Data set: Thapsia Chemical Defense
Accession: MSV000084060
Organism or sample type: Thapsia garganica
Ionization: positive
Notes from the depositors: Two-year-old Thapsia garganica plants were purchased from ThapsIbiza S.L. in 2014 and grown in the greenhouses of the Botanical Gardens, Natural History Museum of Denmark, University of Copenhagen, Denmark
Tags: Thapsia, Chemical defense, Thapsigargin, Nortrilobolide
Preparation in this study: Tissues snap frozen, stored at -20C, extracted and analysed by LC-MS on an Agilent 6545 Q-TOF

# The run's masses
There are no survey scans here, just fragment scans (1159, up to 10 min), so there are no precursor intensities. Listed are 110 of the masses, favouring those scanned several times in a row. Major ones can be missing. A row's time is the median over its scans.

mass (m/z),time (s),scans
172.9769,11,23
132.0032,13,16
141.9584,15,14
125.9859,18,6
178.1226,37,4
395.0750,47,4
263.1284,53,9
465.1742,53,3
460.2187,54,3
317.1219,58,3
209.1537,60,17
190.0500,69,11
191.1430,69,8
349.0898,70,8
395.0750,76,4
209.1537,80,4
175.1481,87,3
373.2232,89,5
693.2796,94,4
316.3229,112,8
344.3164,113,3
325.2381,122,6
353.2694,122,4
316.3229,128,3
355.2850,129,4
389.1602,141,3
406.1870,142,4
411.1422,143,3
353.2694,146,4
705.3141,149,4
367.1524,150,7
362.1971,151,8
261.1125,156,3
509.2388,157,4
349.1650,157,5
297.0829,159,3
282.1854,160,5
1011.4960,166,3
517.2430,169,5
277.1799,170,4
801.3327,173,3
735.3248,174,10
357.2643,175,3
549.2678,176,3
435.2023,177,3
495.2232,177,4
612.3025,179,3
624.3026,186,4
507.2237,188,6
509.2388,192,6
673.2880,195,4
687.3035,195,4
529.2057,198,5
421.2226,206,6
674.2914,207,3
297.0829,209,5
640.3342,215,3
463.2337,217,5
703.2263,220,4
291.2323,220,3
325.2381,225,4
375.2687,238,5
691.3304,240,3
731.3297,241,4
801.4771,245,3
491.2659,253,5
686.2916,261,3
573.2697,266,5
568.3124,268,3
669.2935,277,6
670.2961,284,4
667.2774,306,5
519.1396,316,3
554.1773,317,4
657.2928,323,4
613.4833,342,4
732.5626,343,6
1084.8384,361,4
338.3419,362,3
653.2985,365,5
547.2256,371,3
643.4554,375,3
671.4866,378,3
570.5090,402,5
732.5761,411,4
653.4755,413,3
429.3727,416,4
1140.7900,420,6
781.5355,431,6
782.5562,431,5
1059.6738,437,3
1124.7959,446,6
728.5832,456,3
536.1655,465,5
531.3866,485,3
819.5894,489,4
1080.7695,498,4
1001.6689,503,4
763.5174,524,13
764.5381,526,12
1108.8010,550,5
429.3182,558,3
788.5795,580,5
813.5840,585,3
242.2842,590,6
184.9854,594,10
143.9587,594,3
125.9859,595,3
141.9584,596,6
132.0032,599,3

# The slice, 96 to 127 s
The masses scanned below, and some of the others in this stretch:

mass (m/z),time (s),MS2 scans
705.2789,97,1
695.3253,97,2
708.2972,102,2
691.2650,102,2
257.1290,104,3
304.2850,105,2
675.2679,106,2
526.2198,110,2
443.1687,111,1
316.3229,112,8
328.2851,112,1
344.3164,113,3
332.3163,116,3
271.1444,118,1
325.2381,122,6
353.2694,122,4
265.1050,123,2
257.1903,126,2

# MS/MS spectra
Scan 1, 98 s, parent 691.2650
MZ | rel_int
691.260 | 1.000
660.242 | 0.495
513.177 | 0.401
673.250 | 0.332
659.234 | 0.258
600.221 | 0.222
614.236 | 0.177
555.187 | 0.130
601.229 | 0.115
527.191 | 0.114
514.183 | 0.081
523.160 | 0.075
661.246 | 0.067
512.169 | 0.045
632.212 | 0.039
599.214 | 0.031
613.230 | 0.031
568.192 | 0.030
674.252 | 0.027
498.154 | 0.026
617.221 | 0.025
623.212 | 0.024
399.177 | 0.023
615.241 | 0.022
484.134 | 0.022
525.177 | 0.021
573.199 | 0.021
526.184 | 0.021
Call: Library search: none. Ranked ion formulas (unconfirmed): C38H40N2NaO9+ 0.09. Precursor loses H2O to 673.250.

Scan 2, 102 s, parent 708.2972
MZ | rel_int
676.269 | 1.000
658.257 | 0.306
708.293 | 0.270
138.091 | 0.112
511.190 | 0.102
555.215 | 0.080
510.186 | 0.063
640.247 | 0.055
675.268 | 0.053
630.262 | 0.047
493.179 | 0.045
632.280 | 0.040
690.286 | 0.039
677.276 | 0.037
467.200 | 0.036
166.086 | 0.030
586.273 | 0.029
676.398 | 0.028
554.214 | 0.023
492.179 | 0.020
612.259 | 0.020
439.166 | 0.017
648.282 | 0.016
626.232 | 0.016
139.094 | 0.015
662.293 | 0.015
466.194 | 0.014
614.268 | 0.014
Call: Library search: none. Ranked ion formulas (unconfirmed): C45H42NO7+ 0.45; C33H46N3O14+ 0.16. Precursor loses CH4O to 676.269.

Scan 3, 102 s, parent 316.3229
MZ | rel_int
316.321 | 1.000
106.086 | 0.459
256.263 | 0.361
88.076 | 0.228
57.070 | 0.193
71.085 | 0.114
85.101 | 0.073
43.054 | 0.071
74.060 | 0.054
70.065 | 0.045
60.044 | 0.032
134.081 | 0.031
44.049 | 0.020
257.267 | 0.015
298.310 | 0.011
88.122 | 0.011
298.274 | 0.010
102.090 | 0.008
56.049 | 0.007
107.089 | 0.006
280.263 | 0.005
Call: Likely formula C19H41NO2 ([M+H]+, ion C19H42NO2+). Confidence 0.86. Class: Organonitrogen compounds.
Peak assignments: 316.321: C19H42NO2+ (precursor); 256.263: C16H34NO+ (C3H8O lost); 106.086: C4H12NO2+; 88.076: C4H10NO+; 85.101: C6H13+; 74.060: C3H8NO+; 71.085: C5H11+; 70.065: C4H8N+; 60.044: C2H6NO+; 57.070: C4H9+; 44.049: C2H6N+; 43.054: C3H7+

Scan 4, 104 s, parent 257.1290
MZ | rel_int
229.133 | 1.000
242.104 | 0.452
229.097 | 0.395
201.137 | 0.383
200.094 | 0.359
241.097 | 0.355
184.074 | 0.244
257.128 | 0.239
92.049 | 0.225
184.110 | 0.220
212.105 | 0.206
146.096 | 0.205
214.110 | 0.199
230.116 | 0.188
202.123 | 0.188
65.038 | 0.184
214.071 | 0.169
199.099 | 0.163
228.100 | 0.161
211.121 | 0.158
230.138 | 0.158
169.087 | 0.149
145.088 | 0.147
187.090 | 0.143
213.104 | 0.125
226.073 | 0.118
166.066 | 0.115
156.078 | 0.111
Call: Ion formula probably C15H17N2O2+. Confidence 0.83.
Peak assignments: 257.128: C15H17N2O2+ (precursor); 242.104: C14H14N2O2+•; 241.097: C14H13N2O2+ (CH4 lost); 230.116: C14H16NO2+ (HCN lost); 229.133: C14H17N2O+ (CO lost); 229.097: C13H13N2O2+ (C2H4 lost); 228.100: C14H14NO2+ (CH3N lost); 214.110: C13H14N2O+•; 212.105: C14H14NO+ (CH3NO lost); 211.121: C14H15N2+ (CH2O2 lost); 202.123: C13H16NO+ (C2HNO lost); 201.137: C13H17N2+ (C2O2 lost); 200.094: C12H12N2O+•; 199.099: C13H13NO+•; 169.087: C12H11N+•; 166.066: C12H8N+ (C3H9NO2 lost); 146.096: C10H12N+; 145.088: C10H11N+•; 92.049: C6H6N+; 65.038: C5H5+

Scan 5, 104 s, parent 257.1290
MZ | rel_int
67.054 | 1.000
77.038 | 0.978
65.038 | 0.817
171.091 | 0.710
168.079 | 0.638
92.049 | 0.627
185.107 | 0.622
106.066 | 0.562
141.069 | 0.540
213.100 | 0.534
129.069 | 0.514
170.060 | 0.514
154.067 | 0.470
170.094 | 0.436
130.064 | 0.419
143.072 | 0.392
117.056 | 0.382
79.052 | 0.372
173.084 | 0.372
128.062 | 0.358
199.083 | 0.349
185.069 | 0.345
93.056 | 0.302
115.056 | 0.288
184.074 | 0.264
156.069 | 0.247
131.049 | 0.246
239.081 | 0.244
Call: Ion formula probably C15H17N2O2+. Confidence 0.59.
Peak assignments: 213.100: C13H13N2O+ (C2H4O lost); 185.107: C12H13N2+ (C3H4O2 lost); 185.069: C11H9N2O+ (C4H8O lost); 173.084: C11H11NO+•; 171.091: C11H11N2+ (C4H6O2 lost); 170.060: C11H8NO+ (C4H9NO lost); 156.069: C10H8N2+•; 143.072: C10H9N+•; 141.069: C11H9+; 131.049: C9H7O+; 130.064: C9H8N+; 129.069: C10H9+; 128.062: C10H8+•; 93.056: C6H7N+•; 92.049: C6H6N+; 77.038: C6H5+; 67.054: C5H7+; 65.038: C5H5+

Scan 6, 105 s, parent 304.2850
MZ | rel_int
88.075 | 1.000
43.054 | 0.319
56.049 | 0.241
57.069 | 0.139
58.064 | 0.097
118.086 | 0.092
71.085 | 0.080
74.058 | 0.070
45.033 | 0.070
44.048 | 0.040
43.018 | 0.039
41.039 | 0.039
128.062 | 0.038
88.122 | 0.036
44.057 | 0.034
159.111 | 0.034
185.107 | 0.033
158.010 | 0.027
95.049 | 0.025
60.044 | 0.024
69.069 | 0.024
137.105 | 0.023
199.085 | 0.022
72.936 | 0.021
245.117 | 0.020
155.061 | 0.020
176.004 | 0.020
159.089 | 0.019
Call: Composition C17H38NO3+; not identified further. Confidence 0.98.
Chance of each structure: dodecyl-bis(2-hydroxyethyl)-(hydroxymethyl)azanium, CCCCCCCCCCCC[N+](CO)(CCO)CCO as [M]+ (0.18); N,N-bis(2-hydroxyethyl)tridecan-1-amine oxide, CCCCCCCCCCCCC[N+]([O-])(CCO)CCO as [M+H]+ (0.05); CCCCCCCCCCCCO[N+](C)(CCO)CCO as [M]+ (in silico) (0.04); not listed (0.73)
Peak assignments: 118.086: C5H12NO2+; 88.075: C4H10NO+; 71.085: C5H11+; 58.064: C3H8N+; 57.069: C4H9+; 56.049: C3H6N+; 45.033: C2H5O+; 43.054: C3H7+

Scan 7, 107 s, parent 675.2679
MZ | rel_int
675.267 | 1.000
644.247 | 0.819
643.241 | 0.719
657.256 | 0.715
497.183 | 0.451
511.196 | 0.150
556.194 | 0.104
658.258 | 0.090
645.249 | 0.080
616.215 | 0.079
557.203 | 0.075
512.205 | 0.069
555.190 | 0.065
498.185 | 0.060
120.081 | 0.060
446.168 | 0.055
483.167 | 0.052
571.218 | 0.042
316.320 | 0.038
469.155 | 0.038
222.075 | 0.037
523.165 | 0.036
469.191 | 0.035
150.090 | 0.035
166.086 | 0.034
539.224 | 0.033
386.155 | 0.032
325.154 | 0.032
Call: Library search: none. Ranked ion formulas (unconfirmed): C40H39N2O8+ 0.60. Top candidate: [M+H]+ of C40H38N2O8. If C40H39N2O8+: assigned ions: 657.256 C40H37N2O7+, 643.241 C39H35N2O7+, 557.203 C35H29N2O5+, 556.194 C32H30NO8+, 555.190 C35H27N2O5+, 539.224 C37H31O4+, 512.205 C31H30NO6+, 497.183 C33H25N2O3+, 483.167 C32H23N2O3+, 469.155 C31H21N2O3+, 222.075 C11H12NO4+, 166.086 C9H12NO2+, 150.090 C9H12NO+, 120.081 C8H10N+. Precursor loses H2O to 657.256, CH4O to 643.241.

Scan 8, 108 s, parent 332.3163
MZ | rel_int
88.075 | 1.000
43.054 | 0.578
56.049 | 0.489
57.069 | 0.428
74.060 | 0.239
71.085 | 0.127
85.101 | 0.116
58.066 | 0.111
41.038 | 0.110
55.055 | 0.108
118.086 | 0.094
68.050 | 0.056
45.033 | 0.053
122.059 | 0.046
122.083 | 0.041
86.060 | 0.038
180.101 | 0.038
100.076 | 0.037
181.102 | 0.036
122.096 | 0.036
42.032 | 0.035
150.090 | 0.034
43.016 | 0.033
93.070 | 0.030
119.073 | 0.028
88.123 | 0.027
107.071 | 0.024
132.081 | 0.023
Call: Likely formula C19H41NO3 ([M+H]+, ion C19H42NO3+). Confidence 0.84. Class: Organonitrogen compounds.
Chance of each structure for C19H41NO3 [M+H]+: CCCCCCCCCCCCCCC[N+]([O-])(CCO)CCO (in silico) (0.16); not listed (0.84)
Peak assignments: 118.086: C5H12NO2+; 88.075: C4H10NO+; 85.101: C6H13+; 74.060: C3H8NO+; 71.085: C5H11+; 68.050: C4H6N+; 58.066: C3H8N+; 57.069: C4H9+; 56.049: C3H6N+; 55.055: C4H7+; 45.033: C2H5O+; 43.054: C3H7+; 41.038: C3H5+

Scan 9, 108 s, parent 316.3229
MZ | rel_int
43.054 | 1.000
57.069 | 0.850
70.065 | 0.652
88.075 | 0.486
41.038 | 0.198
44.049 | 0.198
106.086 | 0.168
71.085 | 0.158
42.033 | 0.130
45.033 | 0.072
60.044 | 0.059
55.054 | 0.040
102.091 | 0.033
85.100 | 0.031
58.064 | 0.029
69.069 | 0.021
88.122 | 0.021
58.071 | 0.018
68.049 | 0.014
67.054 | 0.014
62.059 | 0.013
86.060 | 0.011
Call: Likely formula C19H41NO2 ([M+H]+, ion C19H42NO2+). Confidence 0.94. Class: Organonitrogen compounds.
Chance of each structure for C19H41NO2 [M+H]+: 2-[2-hydroxyethyl(pentadecyl)amino]ethanol, CCCCCCCCCCCCCCCN(CCO)CCO (0.44); 2-[2-hydroxyethyl(13-methyltetradecyl)amino]ethanol, CC(C)CCCCCCCCCCCCN(CCO)CCO (0.04); not listed (0.52)
Peak assignments: 106.086: C4H12NO2+; 88.075: C4H10NO+; 71.085: C5H11+; 70.065: C4H8N+; 60.044: C2H6NO+; 57.069: C4H9+; 55.054: C4H7+; 45.033: C2H5O+; 44.049: C2H6N+; 43.054: C3H7+; 42.033: C2H4N+; 41.038: C3H5+

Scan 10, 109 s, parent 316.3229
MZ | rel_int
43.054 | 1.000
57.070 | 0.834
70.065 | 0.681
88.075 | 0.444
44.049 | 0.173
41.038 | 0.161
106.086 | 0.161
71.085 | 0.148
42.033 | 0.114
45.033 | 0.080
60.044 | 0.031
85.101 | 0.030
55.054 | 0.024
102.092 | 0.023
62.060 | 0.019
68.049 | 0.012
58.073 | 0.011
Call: Likely formula C19H41NO2 ([M+H]+, ion C19H42NO2+). Confidence 0.94. Class: Organonitrogen compounds.
Chance of each structure for C19H41NO2 [M+H]+: 2-[2-hydroxyethyl(pentadecyl)amino]ethanol, CCCCCCCCCCCCCCCN(CCO)CCO (0.44); 2-[2-hydroxyethyl(13-methyltetradecyl)amino]ethanol, CC(C)CCCCCCCCCCCCN(CCO)CCO (0.04); not listed (0.52)
Peak assignments: 106.086: C4H12NO2+; 88.075: C4H10NO+; 71.085: C5H11+; 70.065: C4H8N+; 57.070: C4H9+; 45.033: C2H5O+; 44.049: C2H6N+; 43.054: C3H7+; 42.033: C2H4N+; 41.038: C3H5+

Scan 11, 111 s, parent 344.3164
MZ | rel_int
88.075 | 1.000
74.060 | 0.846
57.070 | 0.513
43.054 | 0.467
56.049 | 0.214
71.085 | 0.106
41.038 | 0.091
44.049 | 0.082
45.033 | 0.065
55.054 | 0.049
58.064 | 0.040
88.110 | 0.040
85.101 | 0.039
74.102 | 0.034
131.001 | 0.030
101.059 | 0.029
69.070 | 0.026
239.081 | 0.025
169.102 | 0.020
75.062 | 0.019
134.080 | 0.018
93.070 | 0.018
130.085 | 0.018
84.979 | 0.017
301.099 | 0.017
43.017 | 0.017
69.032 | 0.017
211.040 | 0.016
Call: Likely formula C20H41NO3 ([M+H]+, ion C20H42NO3+). Confidence 0.83.
Peak assignments: 88.075: C4H10NO+; 74.060: C3H8NO+; 71.085: C5H11+; 57.070: C4H9+; 56.049: C3H6N+; 55.054: C4H7+; 45.033: C2H5O+; 44.049: C2H6N+; 43.054: C3H7+; 41.038: C3H5+

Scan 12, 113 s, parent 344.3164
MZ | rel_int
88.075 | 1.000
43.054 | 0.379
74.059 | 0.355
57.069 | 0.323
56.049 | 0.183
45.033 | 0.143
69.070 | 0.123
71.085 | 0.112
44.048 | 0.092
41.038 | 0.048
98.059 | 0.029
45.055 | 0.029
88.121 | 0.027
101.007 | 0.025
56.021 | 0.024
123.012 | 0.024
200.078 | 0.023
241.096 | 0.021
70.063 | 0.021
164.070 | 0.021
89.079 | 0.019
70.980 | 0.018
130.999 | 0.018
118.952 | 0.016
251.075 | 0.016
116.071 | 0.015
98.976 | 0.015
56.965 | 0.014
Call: Likely formula C20H41NO3 ([M+H]+, ion C20H42NO3+). Confidence 0.82.
Peak assignments: 88.075: C4H10NO+; 74.059: C3H8NO+; 71.085: C5H11+; 69.070: C5H9+; 57.069: C4H9+; 56.049: C3H6N+; 45.033: C2H5O+; 44.048: C2H6N+; 43.054: C3H7+; 41.038: C3H5+

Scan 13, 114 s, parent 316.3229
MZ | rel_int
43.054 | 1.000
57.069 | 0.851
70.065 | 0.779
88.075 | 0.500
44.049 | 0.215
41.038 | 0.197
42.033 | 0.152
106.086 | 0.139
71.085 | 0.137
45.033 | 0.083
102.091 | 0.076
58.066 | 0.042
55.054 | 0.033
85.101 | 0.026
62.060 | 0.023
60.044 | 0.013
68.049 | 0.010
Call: Likely formula C19H41NO2 ([M+H]+, ion C19H42NO2+). Confidence 0.94. Class: Organonitrogen compounds.
Chance of each structure for C19H41NO2 [M+H]+: 2-[2-hydroxyethyl(pentadecyl)amino]ethanol, CCCCCCCCCCCCCCCN(CCO)CCO (0.44); 2-[2-hydroxyethyl(13-methyltetradecyl)amino]ethanol, CC(C)CCCCCCCCCCCCN(CCO)CCO (0.04); not listed (0.52)
Peak assignments: 106.086: C4H12NO2+; 102.091: C5H12NO+; 88.075: C4H10NO+; 71.085: C5H11+; 70.065: C4H8N+; 58.066: C3H8N+; 57.069: C4H9+; 45.033: C2H5O+; 44.049: C2H6N+; 43.054: C3H7+; 42.033: C2H4N+; 41.038: C3H5+

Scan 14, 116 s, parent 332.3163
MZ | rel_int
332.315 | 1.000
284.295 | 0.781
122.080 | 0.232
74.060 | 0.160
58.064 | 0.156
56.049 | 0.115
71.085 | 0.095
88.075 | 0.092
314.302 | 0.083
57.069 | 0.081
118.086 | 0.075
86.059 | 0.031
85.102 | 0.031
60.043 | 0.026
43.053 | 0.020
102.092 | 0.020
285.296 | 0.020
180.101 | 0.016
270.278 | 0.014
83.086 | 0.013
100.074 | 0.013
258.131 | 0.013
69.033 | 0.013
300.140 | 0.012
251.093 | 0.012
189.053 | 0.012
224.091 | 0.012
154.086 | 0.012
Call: Composition C19H42NO3+; not identified further. Confidence 0.97. Class: Organonitrogen compounds.
Chance of each structure for C19H42NO3 [M]+: CCCCCCCCCCCCCCC[N+](O)(CCO)CCO (in silico) (0.14); not listed (0.86)
Peak assignments: 332.315: C19H42NO3+ (precursor); 284.295: C18H38NO+ (CH4O2 lost); 122.080: C4H12NO3+; 118.086: C5H12NO2+; 88.075: C4H10NO+; 86.059: C4H8NO+; 74.060: C3H8NO+; 71.085: C5H11+; 58.064: C3H8N+; 57.069: C4H9+; 56.049: C3H6N+

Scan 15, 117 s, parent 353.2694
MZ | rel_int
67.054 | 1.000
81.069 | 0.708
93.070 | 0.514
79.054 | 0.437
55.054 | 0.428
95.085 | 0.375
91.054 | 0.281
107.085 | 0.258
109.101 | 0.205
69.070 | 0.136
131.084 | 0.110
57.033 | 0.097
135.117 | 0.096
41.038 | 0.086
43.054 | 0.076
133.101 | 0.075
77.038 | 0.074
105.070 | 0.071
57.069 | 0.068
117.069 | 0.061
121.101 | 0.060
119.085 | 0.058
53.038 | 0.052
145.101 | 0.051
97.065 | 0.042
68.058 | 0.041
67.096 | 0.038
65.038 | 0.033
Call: Likely the lipid MG 18:3 (C21H36O4, [M+H]+). Confidence 0.78.
Peak assignments: 145.101: C11H13+; 135.117: C10H15+; 133.101: C10H13+; 131.084: C10H11+; 121.101: C9H13+; 119.085: C9H11+; 117.069: C9H9+; 109.101: C8H13+; 107.085: C8H11+; 105.070: C8H9+; 97.065: C6H9O+; 95.085: C7H11+; 93.070: C7H9+; 91.054: C7H7+; 81.069: C6H9+; 79.054: C6H7+; 77.038: C6H5+; 69.070: C5H9+; 67.054: C5H7+; 57.069: C4H9+; 57.033: C3H5O+; 55.054: C4H7+; 53.038: C4H5+; 43.054: C3H7+; 41.038: C3H5+

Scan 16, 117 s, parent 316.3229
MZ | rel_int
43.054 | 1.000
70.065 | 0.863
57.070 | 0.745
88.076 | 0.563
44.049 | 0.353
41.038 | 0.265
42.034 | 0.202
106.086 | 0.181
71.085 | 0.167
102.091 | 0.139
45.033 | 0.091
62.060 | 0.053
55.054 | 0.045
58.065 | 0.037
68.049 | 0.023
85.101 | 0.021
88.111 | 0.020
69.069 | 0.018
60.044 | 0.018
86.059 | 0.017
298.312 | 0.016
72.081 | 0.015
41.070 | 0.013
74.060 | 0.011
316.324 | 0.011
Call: Likely formula C19H41NO2 ([M+H]+, ion C19H42NO2+). Confidence 0.94.
Chance of each structure for C19H41NO2 [M+H]+: 2-[2-hydroxyethyl(pentadecyl)amino]ethanol, CCCCCCCCCCCCCCCN(CCO)CCO (0.44); 2-[2-hydroxyethyl(13-methyltetradecyl)amino]ethanol, CC(C)CCCCCCCCCCCCN(CCO)CCO (0.04); not listed (0.52)
Peak assignments: 106.086: C4H12NO2+; 102.091: C5H12NO+; 88.076: C4H10NO+; 71.085: C5H11+; 70.065: C4H8N+; 62.060: C2H8NO+; 57.070: C4H9+; 55.054: C4H7+; 45.033: C2H5O+; 44.049: C2H6N+; 43.054: C3H7+; 42.034: C2H4N+; 41.038: C3H5+

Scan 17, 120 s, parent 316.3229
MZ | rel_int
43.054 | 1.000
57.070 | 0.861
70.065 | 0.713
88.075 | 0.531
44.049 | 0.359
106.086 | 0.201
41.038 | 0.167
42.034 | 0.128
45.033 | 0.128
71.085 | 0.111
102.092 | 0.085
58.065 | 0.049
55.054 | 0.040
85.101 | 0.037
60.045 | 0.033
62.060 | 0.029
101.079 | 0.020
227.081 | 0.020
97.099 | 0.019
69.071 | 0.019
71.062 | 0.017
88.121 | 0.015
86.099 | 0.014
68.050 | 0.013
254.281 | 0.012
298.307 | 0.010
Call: Likely formula C19H41NO2 ([M+H]+, ion C19H42NO2+). Confidence 0.94. Class: Organonitrogen compounds.
Chance of each structure for C19H41NO2 [M+H]+: 2-[2-hydroxyethyl(pentadecyl)amino]ethanol, CCCCCCCCCCCCCCCN(CCO)CCO (0.44); 2-[2-hydroxyethyl(13-methyltetradecyl)amino]ethanol, CC(C)CCCCCCCCCCCCN(CCO)CCO (0.04); not listed (0.52)
Peak assignments: 106.086: C4H12NO2+; 102.092: C5H12NO+; 88.075: C4H10NO+; 71.085: C5H11+; 70.065: C4H8N+; 58.065: C3H8N+; 57.070: C4H9+; 55.054: C4H7+; 45.033: C2H5O+; 44.049: C2H6N+; 43.054: C3H7+; 42.034: C2H4N+; 41.038: C3H5+

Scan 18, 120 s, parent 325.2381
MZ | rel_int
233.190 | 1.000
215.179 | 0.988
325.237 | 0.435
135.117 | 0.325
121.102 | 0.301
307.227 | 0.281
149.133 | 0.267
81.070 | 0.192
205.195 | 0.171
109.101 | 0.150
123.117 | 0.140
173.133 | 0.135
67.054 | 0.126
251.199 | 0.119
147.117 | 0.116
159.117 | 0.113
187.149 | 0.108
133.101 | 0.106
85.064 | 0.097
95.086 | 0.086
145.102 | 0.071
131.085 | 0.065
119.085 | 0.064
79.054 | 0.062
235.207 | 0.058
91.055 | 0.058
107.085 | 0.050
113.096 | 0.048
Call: Composition C19H33O4+; not identified further. Confidence 1.00.
Peak assignments: 325.237: C19H33O4+ (precursor); 307.227: C19H31O3+ (H2O lost); 251.199: C16H27O2+ (C3H6O2 lost); 235.207: C16H27O+ (C3H6O3 lost); 233.190: C16H25O+ (C3H8O3 lost); 215.179: C16H23+; 205.195: C15H25+; 173.133: C13H17+; 159.117: C12H15+; 149.133: C11H17+; 147.117: C11H15+; 145.102: C11H13+; 135.117: C10H15+; 133.101: C10H13+; 131.085: C10H11+; 123.117: C9H15+; 121.102: C9H13+; 119.085: C9H11+; 113.096: C7H13O+; 109.101: C8H13+; 107.085: C8H11+; 95.086: C7H11+; 91.055: C7H7+; 85.064: C5H9O+; 81.070: C6H9+; 79.054: C6H7+; 67.054: C5H7+

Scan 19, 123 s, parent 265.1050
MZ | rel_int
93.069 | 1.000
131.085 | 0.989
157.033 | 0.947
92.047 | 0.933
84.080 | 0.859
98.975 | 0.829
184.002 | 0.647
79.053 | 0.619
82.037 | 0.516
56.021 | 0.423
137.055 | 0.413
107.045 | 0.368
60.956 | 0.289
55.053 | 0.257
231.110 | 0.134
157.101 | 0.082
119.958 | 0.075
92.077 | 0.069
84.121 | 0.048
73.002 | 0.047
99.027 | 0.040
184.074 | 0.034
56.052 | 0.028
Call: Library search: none. No formula scored well. By mass alone: 157.101 C12H13+, 131.085 C10H11+, 93.069 C7H9+, 84.080 C5H10N+, 79.053 C6H7+, 55.053 C4H7+.

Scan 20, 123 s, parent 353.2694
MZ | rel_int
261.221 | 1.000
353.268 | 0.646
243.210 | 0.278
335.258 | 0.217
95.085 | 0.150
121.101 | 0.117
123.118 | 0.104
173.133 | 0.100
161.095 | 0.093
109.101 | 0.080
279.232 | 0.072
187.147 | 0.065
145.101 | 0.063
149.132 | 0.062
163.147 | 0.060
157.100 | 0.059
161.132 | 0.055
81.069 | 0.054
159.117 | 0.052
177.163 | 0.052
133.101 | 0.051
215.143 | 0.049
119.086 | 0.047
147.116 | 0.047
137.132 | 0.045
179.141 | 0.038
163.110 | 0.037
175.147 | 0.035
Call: A weak lead: MG 18:3, C21H36O4, [M+H]+. Confidence 0.51.
Peak assignments: 353.268: C21H37O4+ (precursor); 335.258: C21H35O3+ (H2O lost); 279.232: C18H31O2+ (C3H6O2 lost); 261.221: C18H29O+ (C3H8O3 lost); 243.210: C18H27+; 187.147: C14H19+; 177.163: C13H21+; 173.133: C13H17+; 163.147: C12H19+; 161.132: C12H17+; 161.095: C11H13O+; 159.117: C12H15+; 157.100: C12H13+; 149.132: C11H17+; 147.116: C11H15+; 145.101: C11H13+; 137.132: C10H17+; 133.101: C10H13+; 121.101: C9H13+; 119.086: C9H11+; 109.101: C8H13+; 95.085: C7H11+; 81.069: C6H9+

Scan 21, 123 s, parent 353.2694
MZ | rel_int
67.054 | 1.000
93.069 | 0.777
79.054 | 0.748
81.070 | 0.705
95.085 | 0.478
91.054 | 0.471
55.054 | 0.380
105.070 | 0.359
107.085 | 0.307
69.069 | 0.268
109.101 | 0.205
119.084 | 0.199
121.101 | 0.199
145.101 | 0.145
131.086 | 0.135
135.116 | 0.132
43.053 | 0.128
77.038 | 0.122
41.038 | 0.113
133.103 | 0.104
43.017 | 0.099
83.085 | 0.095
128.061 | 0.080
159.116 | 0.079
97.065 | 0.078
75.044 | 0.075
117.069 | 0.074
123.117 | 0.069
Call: Likely the lipid MG 18:3 (C21H36O4, [M+H]+). Confidence 0.78.
Peak assignments: 159.116: C12H15+; 145.101: C11H13+; 135.116: C10H15+; 131.086: C10H11+; 123.117: C9H15+; 121.101: C9H13+; 119.084: C9H11+; 117.069: C9H9+; 109.101: C8H13+; 107.085: C8H11+; 105.070: C8H9+; 97.065: C6H9O+; 95.085: C7H11+; 93.069: C7H9+; 91.054: C7H7+; 83.085: C6H11+; 81.070: C6H9+; 79.054: C6H7+; 77.038: C6H5+; 75.044: C3H7O2+; 69.069: C5H9+; 67.054: C5H7+; 55.054: C4H7+; 43.053: C3H7+; 43.017: C2H3O+; 41.038: C3H5+

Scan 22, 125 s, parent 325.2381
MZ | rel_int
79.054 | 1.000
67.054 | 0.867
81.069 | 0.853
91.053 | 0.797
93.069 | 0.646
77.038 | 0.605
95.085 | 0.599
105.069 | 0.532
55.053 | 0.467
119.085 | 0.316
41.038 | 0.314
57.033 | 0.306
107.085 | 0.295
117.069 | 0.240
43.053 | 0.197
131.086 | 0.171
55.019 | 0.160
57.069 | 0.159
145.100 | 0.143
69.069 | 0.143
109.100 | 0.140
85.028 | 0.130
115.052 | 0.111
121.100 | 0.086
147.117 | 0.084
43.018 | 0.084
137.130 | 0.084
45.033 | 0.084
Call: Likely formula C19H32O4 ([M+H]+, ion C19H33O4+). Confidence 0.85.
Peak assignments: 147.117: C11H15+; 145.100: C11H13+; 121.100: C9H13+; 119.085: C9H11+; 117.069: C9H9+; 109.100: C8H13+; 107.085: C8H11+; 105.069: C8H9+; 95.085: C7H11+; 93.069: C7H9+; 91.053: C7H7+; 85.028: C4H5O2+; 81.069: C6H9+; 79.054: C6H7+; 77.038: C6H5+; 69.069: C5H9+; 67.054: C5H7+; 57.069: C4H9+; 57.033: C3H5O+; 55.053: C4H7+; 55.019: C3H3O+; 45.033: C2H5O+; 43.053: C3H7+; 43.018: C2H3O+; 41.038: C3H5+

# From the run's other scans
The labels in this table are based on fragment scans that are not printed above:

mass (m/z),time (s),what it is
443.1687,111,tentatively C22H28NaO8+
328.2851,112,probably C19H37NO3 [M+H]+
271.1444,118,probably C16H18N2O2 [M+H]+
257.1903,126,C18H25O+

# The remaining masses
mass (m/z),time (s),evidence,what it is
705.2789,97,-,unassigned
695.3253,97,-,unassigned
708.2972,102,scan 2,unassigned
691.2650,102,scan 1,unassigned
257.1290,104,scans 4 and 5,tentatively C15H17N2O2+
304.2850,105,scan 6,C17H38NO3+
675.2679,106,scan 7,unassigned
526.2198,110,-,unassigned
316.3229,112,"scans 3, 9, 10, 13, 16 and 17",probably C19H41NO2 [M+H]+
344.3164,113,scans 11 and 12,probably C20H41NO3 [M+H]+
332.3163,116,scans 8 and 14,probably C19H41NO3 [M+H]+
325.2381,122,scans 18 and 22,probably C19H32O4 [M+H]+
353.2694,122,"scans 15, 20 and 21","likely MG 18:3, C21H36O4 [M+H]+"
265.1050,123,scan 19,unassigned